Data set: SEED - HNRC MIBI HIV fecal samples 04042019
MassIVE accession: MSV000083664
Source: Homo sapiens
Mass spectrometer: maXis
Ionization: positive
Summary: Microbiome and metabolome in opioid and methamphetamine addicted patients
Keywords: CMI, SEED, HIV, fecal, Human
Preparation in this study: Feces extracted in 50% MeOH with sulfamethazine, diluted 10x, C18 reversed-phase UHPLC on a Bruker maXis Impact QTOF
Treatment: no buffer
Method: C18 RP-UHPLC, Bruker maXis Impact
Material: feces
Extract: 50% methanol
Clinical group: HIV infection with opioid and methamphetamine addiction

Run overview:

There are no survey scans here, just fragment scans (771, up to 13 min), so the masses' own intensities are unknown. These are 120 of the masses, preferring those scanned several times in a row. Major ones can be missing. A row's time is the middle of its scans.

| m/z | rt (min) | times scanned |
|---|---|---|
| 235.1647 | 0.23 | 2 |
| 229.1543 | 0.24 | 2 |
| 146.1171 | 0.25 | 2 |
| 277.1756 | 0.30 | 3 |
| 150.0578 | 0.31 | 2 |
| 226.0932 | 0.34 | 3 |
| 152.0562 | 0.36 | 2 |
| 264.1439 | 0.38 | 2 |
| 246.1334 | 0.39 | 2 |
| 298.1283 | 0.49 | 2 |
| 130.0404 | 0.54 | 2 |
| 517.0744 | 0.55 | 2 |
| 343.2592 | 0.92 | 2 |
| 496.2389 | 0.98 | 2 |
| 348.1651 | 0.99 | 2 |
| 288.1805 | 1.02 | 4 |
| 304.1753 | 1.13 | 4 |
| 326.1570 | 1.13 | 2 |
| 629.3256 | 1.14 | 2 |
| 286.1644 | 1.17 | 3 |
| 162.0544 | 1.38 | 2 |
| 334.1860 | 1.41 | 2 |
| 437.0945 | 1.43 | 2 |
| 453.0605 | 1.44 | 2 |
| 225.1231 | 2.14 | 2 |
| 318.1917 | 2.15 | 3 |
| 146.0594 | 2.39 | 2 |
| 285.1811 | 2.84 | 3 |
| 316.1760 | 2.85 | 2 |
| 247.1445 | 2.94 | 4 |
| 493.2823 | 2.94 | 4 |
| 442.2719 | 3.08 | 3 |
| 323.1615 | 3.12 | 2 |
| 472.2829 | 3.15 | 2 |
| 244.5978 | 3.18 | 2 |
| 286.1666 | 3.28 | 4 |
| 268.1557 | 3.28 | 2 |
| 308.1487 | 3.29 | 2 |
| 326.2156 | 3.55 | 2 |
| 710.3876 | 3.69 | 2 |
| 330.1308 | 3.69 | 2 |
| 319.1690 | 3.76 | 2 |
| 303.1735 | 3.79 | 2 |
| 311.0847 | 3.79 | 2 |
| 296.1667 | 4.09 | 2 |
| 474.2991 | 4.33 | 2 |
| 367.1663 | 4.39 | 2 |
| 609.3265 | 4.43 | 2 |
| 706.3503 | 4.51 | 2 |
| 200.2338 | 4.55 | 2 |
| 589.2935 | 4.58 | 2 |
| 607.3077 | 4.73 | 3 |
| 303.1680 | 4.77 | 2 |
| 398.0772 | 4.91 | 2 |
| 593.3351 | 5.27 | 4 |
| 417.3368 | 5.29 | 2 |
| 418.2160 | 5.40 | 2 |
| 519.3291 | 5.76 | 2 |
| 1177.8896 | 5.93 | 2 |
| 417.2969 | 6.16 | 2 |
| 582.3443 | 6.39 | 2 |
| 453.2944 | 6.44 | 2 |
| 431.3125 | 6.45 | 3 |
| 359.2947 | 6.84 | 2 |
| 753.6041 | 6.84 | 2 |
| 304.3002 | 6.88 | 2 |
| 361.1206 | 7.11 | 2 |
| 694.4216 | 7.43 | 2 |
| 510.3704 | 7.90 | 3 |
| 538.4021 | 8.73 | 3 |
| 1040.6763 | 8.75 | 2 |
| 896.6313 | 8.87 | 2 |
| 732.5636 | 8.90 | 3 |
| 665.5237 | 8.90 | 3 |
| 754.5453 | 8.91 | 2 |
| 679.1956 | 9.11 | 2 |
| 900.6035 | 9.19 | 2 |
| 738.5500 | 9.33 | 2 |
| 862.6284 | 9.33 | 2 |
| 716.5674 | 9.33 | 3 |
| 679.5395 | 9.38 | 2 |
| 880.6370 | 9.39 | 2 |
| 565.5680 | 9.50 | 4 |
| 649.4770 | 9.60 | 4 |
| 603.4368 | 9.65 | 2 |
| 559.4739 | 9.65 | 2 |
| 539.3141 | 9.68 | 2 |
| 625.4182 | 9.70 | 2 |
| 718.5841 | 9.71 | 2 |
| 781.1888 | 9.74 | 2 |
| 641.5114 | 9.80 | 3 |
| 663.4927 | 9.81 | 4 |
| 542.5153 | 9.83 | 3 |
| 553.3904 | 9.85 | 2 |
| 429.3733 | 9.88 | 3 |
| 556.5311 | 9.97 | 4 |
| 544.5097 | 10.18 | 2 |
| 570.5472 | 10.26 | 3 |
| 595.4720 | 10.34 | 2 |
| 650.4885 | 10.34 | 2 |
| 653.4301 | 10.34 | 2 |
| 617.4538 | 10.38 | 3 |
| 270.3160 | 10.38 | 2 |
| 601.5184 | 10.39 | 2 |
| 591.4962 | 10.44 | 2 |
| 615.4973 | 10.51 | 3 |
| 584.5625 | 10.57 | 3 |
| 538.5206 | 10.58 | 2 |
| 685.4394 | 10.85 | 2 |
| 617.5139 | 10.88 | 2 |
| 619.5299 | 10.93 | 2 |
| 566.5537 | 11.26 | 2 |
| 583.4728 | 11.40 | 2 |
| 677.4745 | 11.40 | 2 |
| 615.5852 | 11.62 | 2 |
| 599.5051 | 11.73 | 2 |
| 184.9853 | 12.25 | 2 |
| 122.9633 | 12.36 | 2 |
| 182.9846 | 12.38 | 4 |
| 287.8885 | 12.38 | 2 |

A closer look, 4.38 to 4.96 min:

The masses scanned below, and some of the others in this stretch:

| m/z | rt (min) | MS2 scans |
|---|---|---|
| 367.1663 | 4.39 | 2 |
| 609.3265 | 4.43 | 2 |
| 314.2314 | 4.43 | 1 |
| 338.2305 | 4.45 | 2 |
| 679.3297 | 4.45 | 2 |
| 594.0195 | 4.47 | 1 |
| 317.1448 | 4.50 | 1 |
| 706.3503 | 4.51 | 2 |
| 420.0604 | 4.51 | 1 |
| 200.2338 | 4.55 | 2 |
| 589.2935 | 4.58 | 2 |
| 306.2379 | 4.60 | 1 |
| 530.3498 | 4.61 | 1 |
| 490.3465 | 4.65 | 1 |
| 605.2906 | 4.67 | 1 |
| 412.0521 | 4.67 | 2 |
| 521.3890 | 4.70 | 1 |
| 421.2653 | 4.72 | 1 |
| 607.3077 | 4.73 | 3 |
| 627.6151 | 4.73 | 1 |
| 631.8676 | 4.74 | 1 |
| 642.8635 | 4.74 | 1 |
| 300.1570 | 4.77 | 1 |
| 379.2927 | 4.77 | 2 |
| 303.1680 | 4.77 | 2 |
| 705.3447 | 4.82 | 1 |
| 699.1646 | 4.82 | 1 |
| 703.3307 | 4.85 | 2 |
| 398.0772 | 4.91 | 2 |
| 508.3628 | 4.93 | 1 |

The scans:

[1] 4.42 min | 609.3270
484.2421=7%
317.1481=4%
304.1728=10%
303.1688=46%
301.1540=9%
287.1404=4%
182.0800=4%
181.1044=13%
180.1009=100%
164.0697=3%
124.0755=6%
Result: Likely formula C33H44N4O7 ([M+H]+, ion C33H45N4O7+). Estimated probability 0.87. Class: Tetrapyrroles and derivatives.
Peak assignments: 317.1481 = C17H21N2O4+; 303.1688 = C17H23N2O3+; 301.1540 = C17H21N2O3+; 180.1009 = C10H14NO2+; 124.0755 = C7H10NO+

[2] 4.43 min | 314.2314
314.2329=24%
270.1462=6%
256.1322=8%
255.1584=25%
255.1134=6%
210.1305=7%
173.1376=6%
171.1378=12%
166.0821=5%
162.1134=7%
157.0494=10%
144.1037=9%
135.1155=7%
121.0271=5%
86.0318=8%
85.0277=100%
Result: Ion formula C17H32NO4+; adduct and structure open. Estimated probability 1.00. Class: Fatty Acyls.
Peak assignments: 314.2329 = C17H32NO4+ (precursor); 255.1584 = C14H23O4+ (C3H9N lost); 171.1378 = C10H19O2+; 162.1134 = C7H16NO3+; 157.0494 = C7H9O4+; 135.1155 = C10H15+; 121.0271 = C7H5O2+; 85.0277 = C4H5O2+

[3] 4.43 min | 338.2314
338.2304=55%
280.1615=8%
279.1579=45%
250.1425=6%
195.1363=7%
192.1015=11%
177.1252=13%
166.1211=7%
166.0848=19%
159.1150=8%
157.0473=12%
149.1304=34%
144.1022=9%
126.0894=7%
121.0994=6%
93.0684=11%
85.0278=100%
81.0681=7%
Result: acylcarnitine; CAR 12:3; C19H31NO4; [M+H]+.
Peak assignments: 338.2304 = C19H32NO4+ (precursor); 279.1579 = C16H23O4+ (C3H9N lost); 250.1425 = C14H20NO3+ (C5H12O lost); 195.1363 = C12H19O2+; 192.1015 = C11H14NO2+; 177.1252 = C12H17O+; 166.1211 = C10H16NO+; 166.0848 = C9H12NO2+; 159.1150 = C12H15+; 144.1022 = C7H14NO2+; 126.0894 = C7H12NO+; 121.0994 = C9H13+; 93.0684 = C7H9+; 85.0278 = C4H5O2+; 81.0681 = C6H9+

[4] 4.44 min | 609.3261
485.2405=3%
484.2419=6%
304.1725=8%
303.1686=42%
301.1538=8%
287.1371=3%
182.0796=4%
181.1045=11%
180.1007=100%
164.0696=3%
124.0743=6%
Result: Likely formula C33H44N4O7 ([M+H]+, ion C33H45N4O7+). Estimated probability 0.87. Class: Tetrapyrroles and derivatives.
Peak assignments: 484.2419 = C26H34N3O6+; 303.1686 = C17H23N2O3+; 301.1538 = C17H21N2O3+; 182.0796 = C9H12NO3+; 180.1007 = C10H14NO2+; 124.0743 = C7H10NO+

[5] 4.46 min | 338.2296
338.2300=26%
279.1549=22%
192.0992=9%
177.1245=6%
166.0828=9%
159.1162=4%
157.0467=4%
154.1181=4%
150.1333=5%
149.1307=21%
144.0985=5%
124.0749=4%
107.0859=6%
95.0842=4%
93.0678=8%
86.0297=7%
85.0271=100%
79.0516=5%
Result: Losses from the precursor: C3H9N to 279.1549. Fragments with one fitting formula: 107.0859 C8H11+. Formula: undetermined. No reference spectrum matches.

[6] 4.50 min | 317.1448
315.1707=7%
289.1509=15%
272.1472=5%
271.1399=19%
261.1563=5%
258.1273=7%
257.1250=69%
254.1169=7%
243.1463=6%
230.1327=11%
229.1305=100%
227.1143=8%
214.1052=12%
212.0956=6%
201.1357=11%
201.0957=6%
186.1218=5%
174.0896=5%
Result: Losses from the precursor: CO to 289.1509, CH2O2 to 271.1399. Tentative formulas, best first: C12H21N4O6+ 0.10. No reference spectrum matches.

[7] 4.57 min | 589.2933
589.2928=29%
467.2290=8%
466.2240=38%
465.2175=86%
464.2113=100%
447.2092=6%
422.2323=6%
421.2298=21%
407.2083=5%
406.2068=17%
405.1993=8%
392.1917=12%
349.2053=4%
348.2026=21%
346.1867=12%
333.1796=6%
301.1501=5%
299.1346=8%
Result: Best ion formula, uncertain: C33H39N4O6+. The selected precursor is its M+2 isotope peak. Estimated probability 0.52.

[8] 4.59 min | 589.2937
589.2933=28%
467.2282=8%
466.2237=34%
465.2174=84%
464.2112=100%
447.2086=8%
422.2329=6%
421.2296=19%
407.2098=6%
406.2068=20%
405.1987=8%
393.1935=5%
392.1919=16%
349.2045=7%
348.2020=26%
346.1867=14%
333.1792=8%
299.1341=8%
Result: Tentative formulas, best first: C31H45N2O7S+ 0.21. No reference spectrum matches.

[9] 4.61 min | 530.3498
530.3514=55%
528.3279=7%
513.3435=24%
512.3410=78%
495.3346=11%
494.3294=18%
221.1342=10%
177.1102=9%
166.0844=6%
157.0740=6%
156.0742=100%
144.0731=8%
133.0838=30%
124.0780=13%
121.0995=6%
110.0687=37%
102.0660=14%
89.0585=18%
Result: Losses from the precursor: H2O to 512.3410, 2 H2O to 494.3294. Fragments with one fitting formula: 89.0585 C4H9O2+. Formula: undetermined. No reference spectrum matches.

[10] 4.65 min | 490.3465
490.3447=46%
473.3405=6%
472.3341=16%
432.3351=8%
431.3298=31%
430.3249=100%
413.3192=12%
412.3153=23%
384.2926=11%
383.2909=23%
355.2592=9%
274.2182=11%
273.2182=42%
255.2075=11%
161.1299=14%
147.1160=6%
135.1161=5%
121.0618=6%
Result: Losses from the precursor: H2O to 472.3341, C2H4O2 to 430.3249. Formula: undetermined. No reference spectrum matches.

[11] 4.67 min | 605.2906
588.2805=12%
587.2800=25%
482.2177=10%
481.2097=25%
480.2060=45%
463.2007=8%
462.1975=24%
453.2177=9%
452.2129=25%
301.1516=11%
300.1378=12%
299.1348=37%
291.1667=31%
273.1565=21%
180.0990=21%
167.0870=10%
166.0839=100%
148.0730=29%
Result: Likely formula C33H40N4O7 ([M+H]+, ion C33H41N4O7+). Estimated probability 0.96. Class: Tetrapyrroles and derivatives.
Peak assignments: 587.2800 = C33H39N4O6+ (H2O lost); 482.2177 = C27H32NO7+; 462.1975 = C26H28N3O5+; 452.2129 = C25H30N3O5+; 299.1348 = C12H19N4O5+

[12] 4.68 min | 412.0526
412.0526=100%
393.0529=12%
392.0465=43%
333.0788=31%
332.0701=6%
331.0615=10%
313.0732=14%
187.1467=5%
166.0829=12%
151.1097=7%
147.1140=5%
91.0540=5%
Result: Losses from the precursor: HF to 392.0465. Fragments with one fitting formula: 91.0540 C7H7+. Formula: undetermined. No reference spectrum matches.

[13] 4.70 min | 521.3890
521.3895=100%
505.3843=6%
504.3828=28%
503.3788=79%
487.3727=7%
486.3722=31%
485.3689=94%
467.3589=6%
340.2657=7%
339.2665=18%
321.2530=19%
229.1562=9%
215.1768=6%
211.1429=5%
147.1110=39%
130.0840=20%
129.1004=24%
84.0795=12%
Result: Losses from the precursor: H2O to 503.3788, 2 H2O to 485.3689. Fragments with one fitting formula: 147.1110 C6H15N2O2+, 84.0795 C5H10N+. Formula: undetermined. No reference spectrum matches.

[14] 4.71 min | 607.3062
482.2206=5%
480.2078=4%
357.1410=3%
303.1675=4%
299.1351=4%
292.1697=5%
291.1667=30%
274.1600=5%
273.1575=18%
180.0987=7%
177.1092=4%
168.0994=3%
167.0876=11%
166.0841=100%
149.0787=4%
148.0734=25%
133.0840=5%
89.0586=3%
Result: Likely formula C33H42N4O7 ([M+H]+, ion C33H43N4O7+). Estimated probability 0.72. Class: Tetrapyrroles and derivatives.
Peak assignments: 480.2078 = C26H30N3O6+

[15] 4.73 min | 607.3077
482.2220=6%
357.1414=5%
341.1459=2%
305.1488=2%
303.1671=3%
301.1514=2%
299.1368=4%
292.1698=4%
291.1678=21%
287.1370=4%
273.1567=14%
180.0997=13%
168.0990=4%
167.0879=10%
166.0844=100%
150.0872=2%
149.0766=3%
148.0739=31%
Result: Likely formula C33H42N4O7 ([M+H]+, ion C33H43N4O7+). Estimated probability 0.72.
Peak assignments: 287.1370 = C16H19N2O3+

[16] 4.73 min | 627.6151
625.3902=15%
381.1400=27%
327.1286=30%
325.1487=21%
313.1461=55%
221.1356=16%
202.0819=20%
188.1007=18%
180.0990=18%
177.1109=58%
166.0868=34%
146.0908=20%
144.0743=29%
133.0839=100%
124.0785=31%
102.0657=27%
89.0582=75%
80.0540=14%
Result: Fragments with one fitting formula: 146.0908 C5H12N3O2+, 89.0582 C4H9O2+. Formula: undetermined. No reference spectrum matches.

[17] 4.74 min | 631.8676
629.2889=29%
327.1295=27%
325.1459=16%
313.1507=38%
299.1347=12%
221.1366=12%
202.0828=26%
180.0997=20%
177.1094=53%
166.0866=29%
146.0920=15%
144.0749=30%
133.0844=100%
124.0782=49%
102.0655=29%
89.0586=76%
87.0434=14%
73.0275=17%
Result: Fragments with one fitting formula: 144.0749 C5H10N3O2+, 89.0586 C4H9O2+, 87.0434 C4H7O2+, 73.0275 C3H5O2+. Formula: undetermined. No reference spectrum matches.

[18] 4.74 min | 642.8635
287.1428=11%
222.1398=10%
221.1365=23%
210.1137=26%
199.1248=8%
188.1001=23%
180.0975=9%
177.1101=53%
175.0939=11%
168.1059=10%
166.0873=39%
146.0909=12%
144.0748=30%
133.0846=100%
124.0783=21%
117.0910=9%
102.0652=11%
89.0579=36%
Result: Fragments with one fitting formula: 146.0909 C5H12N3O2+, 144.0748 C5H10N3O2+. Formula: undetermined. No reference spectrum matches.

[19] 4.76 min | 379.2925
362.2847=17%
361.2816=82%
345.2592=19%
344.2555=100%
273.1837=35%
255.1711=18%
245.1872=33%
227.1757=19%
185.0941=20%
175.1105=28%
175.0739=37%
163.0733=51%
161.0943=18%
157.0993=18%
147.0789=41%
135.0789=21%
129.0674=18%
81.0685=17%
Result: Best ion formula, uncertain: C22H39N2O3+. A better scan would help confirm this. Estimated probability 0.67.
Peak assignments: 361.2816 = C22H37N2O2+ (H2O lost); 344.2555 = C22H34NO2+ (H2O + NH3 lost); 255.1711 = C13H23N2O3+; 227.1757 = C12H23N2O2+; 185.0941 = C13H13O+; 175.1105 = C12H15O+; 175.0739 = C11H11O2+; 163.0733 = C10H11O2+; 161.0943 = C11H13O+; 157.0993 = C12H13+; 147.0789 = C10H11O+; 135.0789 = C9H11O+; 81.0685 = C6H9+

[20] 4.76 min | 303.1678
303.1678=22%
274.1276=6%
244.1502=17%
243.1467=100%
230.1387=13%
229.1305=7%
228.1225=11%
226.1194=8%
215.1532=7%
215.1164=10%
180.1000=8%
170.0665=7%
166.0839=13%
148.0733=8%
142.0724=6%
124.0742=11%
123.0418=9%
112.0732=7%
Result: Tentatively CCC1=C(C)C(=O)NC1=Cc1[nH]c(C)c(CCC(=O)O)c1C or a related isomer (C17H22N2O3, [M+H]+). Estimated probability 0.51. Class: Tetrapyrroles and derivatives.
Structure candidates for C17H22N2O3 [M+H]+, most likely first: CCC1=C(C)C(=O)NC1=Cc1[nH]c(C)c(CCC(=O)O)c1C (0.29); CCC1=C(CC)C(=Cc2[nH]cc(CCC(=O)O)c2C)NC1=O (0.05); CCC1=C(C)C(=O)NC1=Cc1cc(C)c(CCCC(=O)O)[nH]1 (0.04); other (0.62)
Peak assignments: 303.1678 = C17H23N2O3+ (precursor); 243.1467 = C15H19N2O+ (C2H4O2 lost); 215.1532 = C14H19N2+ (C3H4O3 lost); 215.1164 = C13H15N2O+ (C4H8O2 lost); 180.1000 = C10H14NO2+; 124.0742 = C7H10NO+

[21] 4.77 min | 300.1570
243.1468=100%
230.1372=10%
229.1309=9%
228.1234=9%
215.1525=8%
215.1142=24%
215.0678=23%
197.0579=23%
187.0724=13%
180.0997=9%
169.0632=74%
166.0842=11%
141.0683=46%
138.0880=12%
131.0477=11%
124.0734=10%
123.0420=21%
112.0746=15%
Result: Best ion formula, uncertain: C18H22NO3+. Estimated probability 0.69.
Peak assignments: 215.0678 = C13H11O3+ (C5H11N lost); 197.0579 = C13H9O2+; 180.0997 = C10H14NO2+; 169.0632 = C12H9O+; 166.0842 = C9H12NO2+; 141.0683 = C11H9+; 131.0477 = C9H7O+; 112.0746 = C6H10NO+

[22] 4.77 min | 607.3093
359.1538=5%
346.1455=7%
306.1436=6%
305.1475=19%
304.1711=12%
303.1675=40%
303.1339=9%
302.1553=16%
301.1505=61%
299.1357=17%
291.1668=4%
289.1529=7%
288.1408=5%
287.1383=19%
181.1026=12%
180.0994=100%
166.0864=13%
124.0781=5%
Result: Best ion formula, uncertain: C33H43N4O7+. Estimated probability 0.82. Class: Tetrapyrroles and derivatives.
Peak assignments: 359.1538 = C14H23N4O7+; 346.1455 = C22H20NO3+; 306.1436 = C15H20N3O4+; 303.1339 = C16H19N2O4+; 301.1505 = C12H21N4O5+; 289.1529 = C16H21N2O3+; 287.1383 = C16H19N2O3+; 166.0864 = C9H12NO2+

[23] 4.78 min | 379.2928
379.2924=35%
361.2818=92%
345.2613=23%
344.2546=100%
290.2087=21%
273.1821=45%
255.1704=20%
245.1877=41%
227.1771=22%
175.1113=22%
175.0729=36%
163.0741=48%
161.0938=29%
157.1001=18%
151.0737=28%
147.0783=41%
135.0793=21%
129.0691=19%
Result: Best ion formula, uncertain: C22H39N2O3+. Estimated probability 0.54.
Peak assignments: 379.2924 = C22H39N2O3+ (precursor); 361.2818 = C22H37N2O2+ (H2O lost); 344.2546 = C22H34NO2+ (H2O + NH3 lost); 290.2087 = C18H28NO2+ (C4H11NO lost); 255.1704 = C13H23N2O3+; 245.1877 = C17H25O+; 175.1113 = C12H15O+; 163.0741 = C10H11O2+; 157.1001 = C12H13+; 151.0737 = C9H11O2+; 135.0793 = C9H11O+; 129.0691 = C10H9+

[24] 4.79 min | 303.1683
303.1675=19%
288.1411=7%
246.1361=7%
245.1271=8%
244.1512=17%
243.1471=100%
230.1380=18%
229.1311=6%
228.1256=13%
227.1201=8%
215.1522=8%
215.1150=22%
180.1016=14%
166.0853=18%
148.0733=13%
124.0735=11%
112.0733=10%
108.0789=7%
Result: Tentatively CCC1=C(C)C(=O)NC1=Cc1[nH]c(C)c(CCC(=O)O)c1C or a related isomer (C17H22N2O3, [M+H]+). Estimated probability 0.51. Class: Tetrapyrroles and derivatives.
Structure candidates for C17H22N2O3 [M+H]+, most likely first: CCC1=C(C)C(=O)NC1=Cc1[nH]c(C)c(CCC(=O)O)c1C (0.29); CCC1=C(CC)C(=Cc2[nH]cc(CCC(=O)O)c2C)NC1=O (0.05); CCC1=C(C)C(=O)NC1=Cc1cc(C)c(CCCC(=O)O)[nH]1 (0.04); other (0.62)
Peak assignments: 303.1675 = C17H23N2O3+ (precursor); 245.1271 = C14H17N2O2+ (C3H6O lost); 243.1471 = C15H19N2O+ (C2H4O2 lost); 229.1311 = C14H17N2O+ (C3H6O2 lost); 215.1522 = C14H19N2+ (C3H4O3 lost); 180.1016 = C10H14NO2+; 166.0853 = C9H12NO2+; 108.0789 = C7H10N+

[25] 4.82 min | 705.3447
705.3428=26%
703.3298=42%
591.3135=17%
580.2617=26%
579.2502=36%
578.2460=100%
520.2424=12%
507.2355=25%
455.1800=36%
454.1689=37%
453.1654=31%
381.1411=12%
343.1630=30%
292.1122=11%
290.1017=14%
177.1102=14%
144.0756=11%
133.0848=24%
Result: Best ion formula, uncertain: C32H58KO14+. Another ion of the same compound would help confirm this.

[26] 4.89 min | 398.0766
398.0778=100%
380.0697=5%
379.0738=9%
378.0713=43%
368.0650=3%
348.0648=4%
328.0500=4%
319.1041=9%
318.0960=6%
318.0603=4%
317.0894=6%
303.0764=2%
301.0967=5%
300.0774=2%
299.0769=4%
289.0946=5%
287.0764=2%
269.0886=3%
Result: Likely formula C17H14F3N3O3S ([M+H]+, ion C17H15F3N3O3S+). Estimated probability 0.93. Class: Azoles.
Structure candidates for C17H14F3N3O3S [M+H]+, most likely first: hydroxycelecoxib, NS(=O)(=O)c1ccc(-n2nc(C(F)(F)F)cc2-c2ccc(CO)cc2)cc1 (0.48); Deracoxib, COc1ccc(-c2cc(C(F)F)nn2-c2ccc(S(N)(=O)=O)cc2)cc1F (0.32); other (0.20)
Peak assignments: 398.0778 = C17H15F3N3O3S+ (precursor); 380.0697 = C17H13F3N3O2S+ (H2O lost); 378.0713 = C17H14F2N3O3S+ (HF lost); 368.0650 = C16H13F3N3O2S+ (CH2O lost); 319.1041 = C17H14F3N2O+ (HNO2S lost); 301.0967 = C16H14FN2O3+ (CHF2NS lost); 299.0769 = C17H10F3N2+

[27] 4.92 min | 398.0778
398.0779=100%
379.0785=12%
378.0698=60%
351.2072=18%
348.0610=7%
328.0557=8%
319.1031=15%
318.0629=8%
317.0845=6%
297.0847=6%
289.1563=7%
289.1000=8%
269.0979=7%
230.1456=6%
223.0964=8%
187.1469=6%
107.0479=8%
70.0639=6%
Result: [M+H]+ of C17H14F3N3O3S; best candidate, uncertain: Deracoxib, COc1ccc(-c2cc(C(F)F)nn2-c2ccc(S(N)(=O)=O)cc2)cc1F. Estimated probability 0.58. Class: Azoles.
Structure candidates for C17H14F3N3O3S [M+H]+, most likely first: Deracoxib, COc1ccc(-c2cc(C(F)F)nn2-c2ccc(S(N)(=O)=O)cc2)cc1F (0.58); other (0.42)
Peak assignments: 398.0779 = C17H15F3N3O3S+ (precursor); 378.0698 = C17H14F2N3O3S+ (HF lost); 319.1031 = C17H14F3N2O+ (HNO2S lost); 107.0479 = C7H7O+; 70.0639 = C4H8N+

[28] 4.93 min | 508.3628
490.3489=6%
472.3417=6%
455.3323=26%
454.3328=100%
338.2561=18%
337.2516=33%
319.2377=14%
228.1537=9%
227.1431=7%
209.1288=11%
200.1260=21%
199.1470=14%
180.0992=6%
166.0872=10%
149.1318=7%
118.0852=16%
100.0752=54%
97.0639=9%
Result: Val-CA, CC(C)C(NC(=O)CCC(C)C1CCC2C3C(O)CC4CC(O)CCC4(C)C3CC(O)C12C)C(=O)O or a close isomer (C29H49NO6, [M+H]+). Estimated probability 0.90. Class: Steroids and steroid derivatives.
Peak assignments: 490.3489 = C29H48NO5+ (H2O lost); 472.3417 = C29H46NO4+ (2 H2O lost); 455.3323 = C26H47O6+ (C3H3N lost); 454.3328 = C29H44NO3+ (3 H2O lost); 227.1431 = C16H19O+; 200.1260 = C10H18NO3+; 199.1470 = C15H19+; 166.0872 = C9H12NO2+; 149.1318 = C11H17+; 118.0852 = C5H12NO2+; 100.0752 = C5H10NO+; 97.0639 = C6H9O+

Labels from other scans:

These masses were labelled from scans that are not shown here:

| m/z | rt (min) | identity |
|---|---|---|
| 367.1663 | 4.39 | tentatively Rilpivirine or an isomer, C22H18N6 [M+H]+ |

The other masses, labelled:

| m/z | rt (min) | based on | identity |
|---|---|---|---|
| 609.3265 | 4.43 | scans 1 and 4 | probably C33H44N4O7 [M+H]+ |
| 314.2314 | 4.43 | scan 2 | C17H32NO4+ |
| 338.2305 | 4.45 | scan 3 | CAR 12:3, C19H31NO4 [M+H]+ |
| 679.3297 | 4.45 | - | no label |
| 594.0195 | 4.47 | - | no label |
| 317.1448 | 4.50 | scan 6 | no label |
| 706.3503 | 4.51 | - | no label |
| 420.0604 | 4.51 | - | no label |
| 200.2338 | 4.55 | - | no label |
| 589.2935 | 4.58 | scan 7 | perhaps an isotope peak of C33H39N4O6+ |
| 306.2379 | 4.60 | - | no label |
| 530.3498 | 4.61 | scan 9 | no label |
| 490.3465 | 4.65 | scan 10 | no label |
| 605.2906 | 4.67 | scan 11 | probably C33H40N4O7 [M+H]+ |
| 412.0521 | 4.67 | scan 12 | no label |
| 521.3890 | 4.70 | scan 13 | no label |
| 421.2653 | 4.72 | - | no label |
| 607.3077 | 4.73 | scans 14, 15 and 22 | probably C33H42N4O7 [M+H]+ |
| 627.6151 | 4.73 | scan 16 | no label |
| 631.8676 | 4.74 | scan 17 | no label |
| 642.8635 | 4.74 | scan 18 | no label |
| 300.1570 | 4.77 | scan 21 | tentatively C18H22NO3+ |
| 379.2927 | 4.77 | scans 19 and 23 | tentatively C22H39N2O3+ |
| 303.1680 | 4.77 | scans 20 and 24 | tentatively CCC1=C(C)C(=O)NC1=Cc1[nH]c(C)c(CCC(=O)O)c1C or an isomer, C17H22N2O3 [M+H]+ |
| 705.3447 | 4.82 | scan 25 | tentatively C32H58KO14+ |
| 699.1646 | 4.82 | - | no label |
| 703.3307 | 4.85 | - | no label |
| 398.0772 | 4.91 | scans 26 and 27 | tentatively Deracoxib, C17H14F3N3O3S [M+H]+ |
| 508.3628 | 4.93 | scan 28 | Val-CA or an isomer, C29H49NO6 [M+H]+ |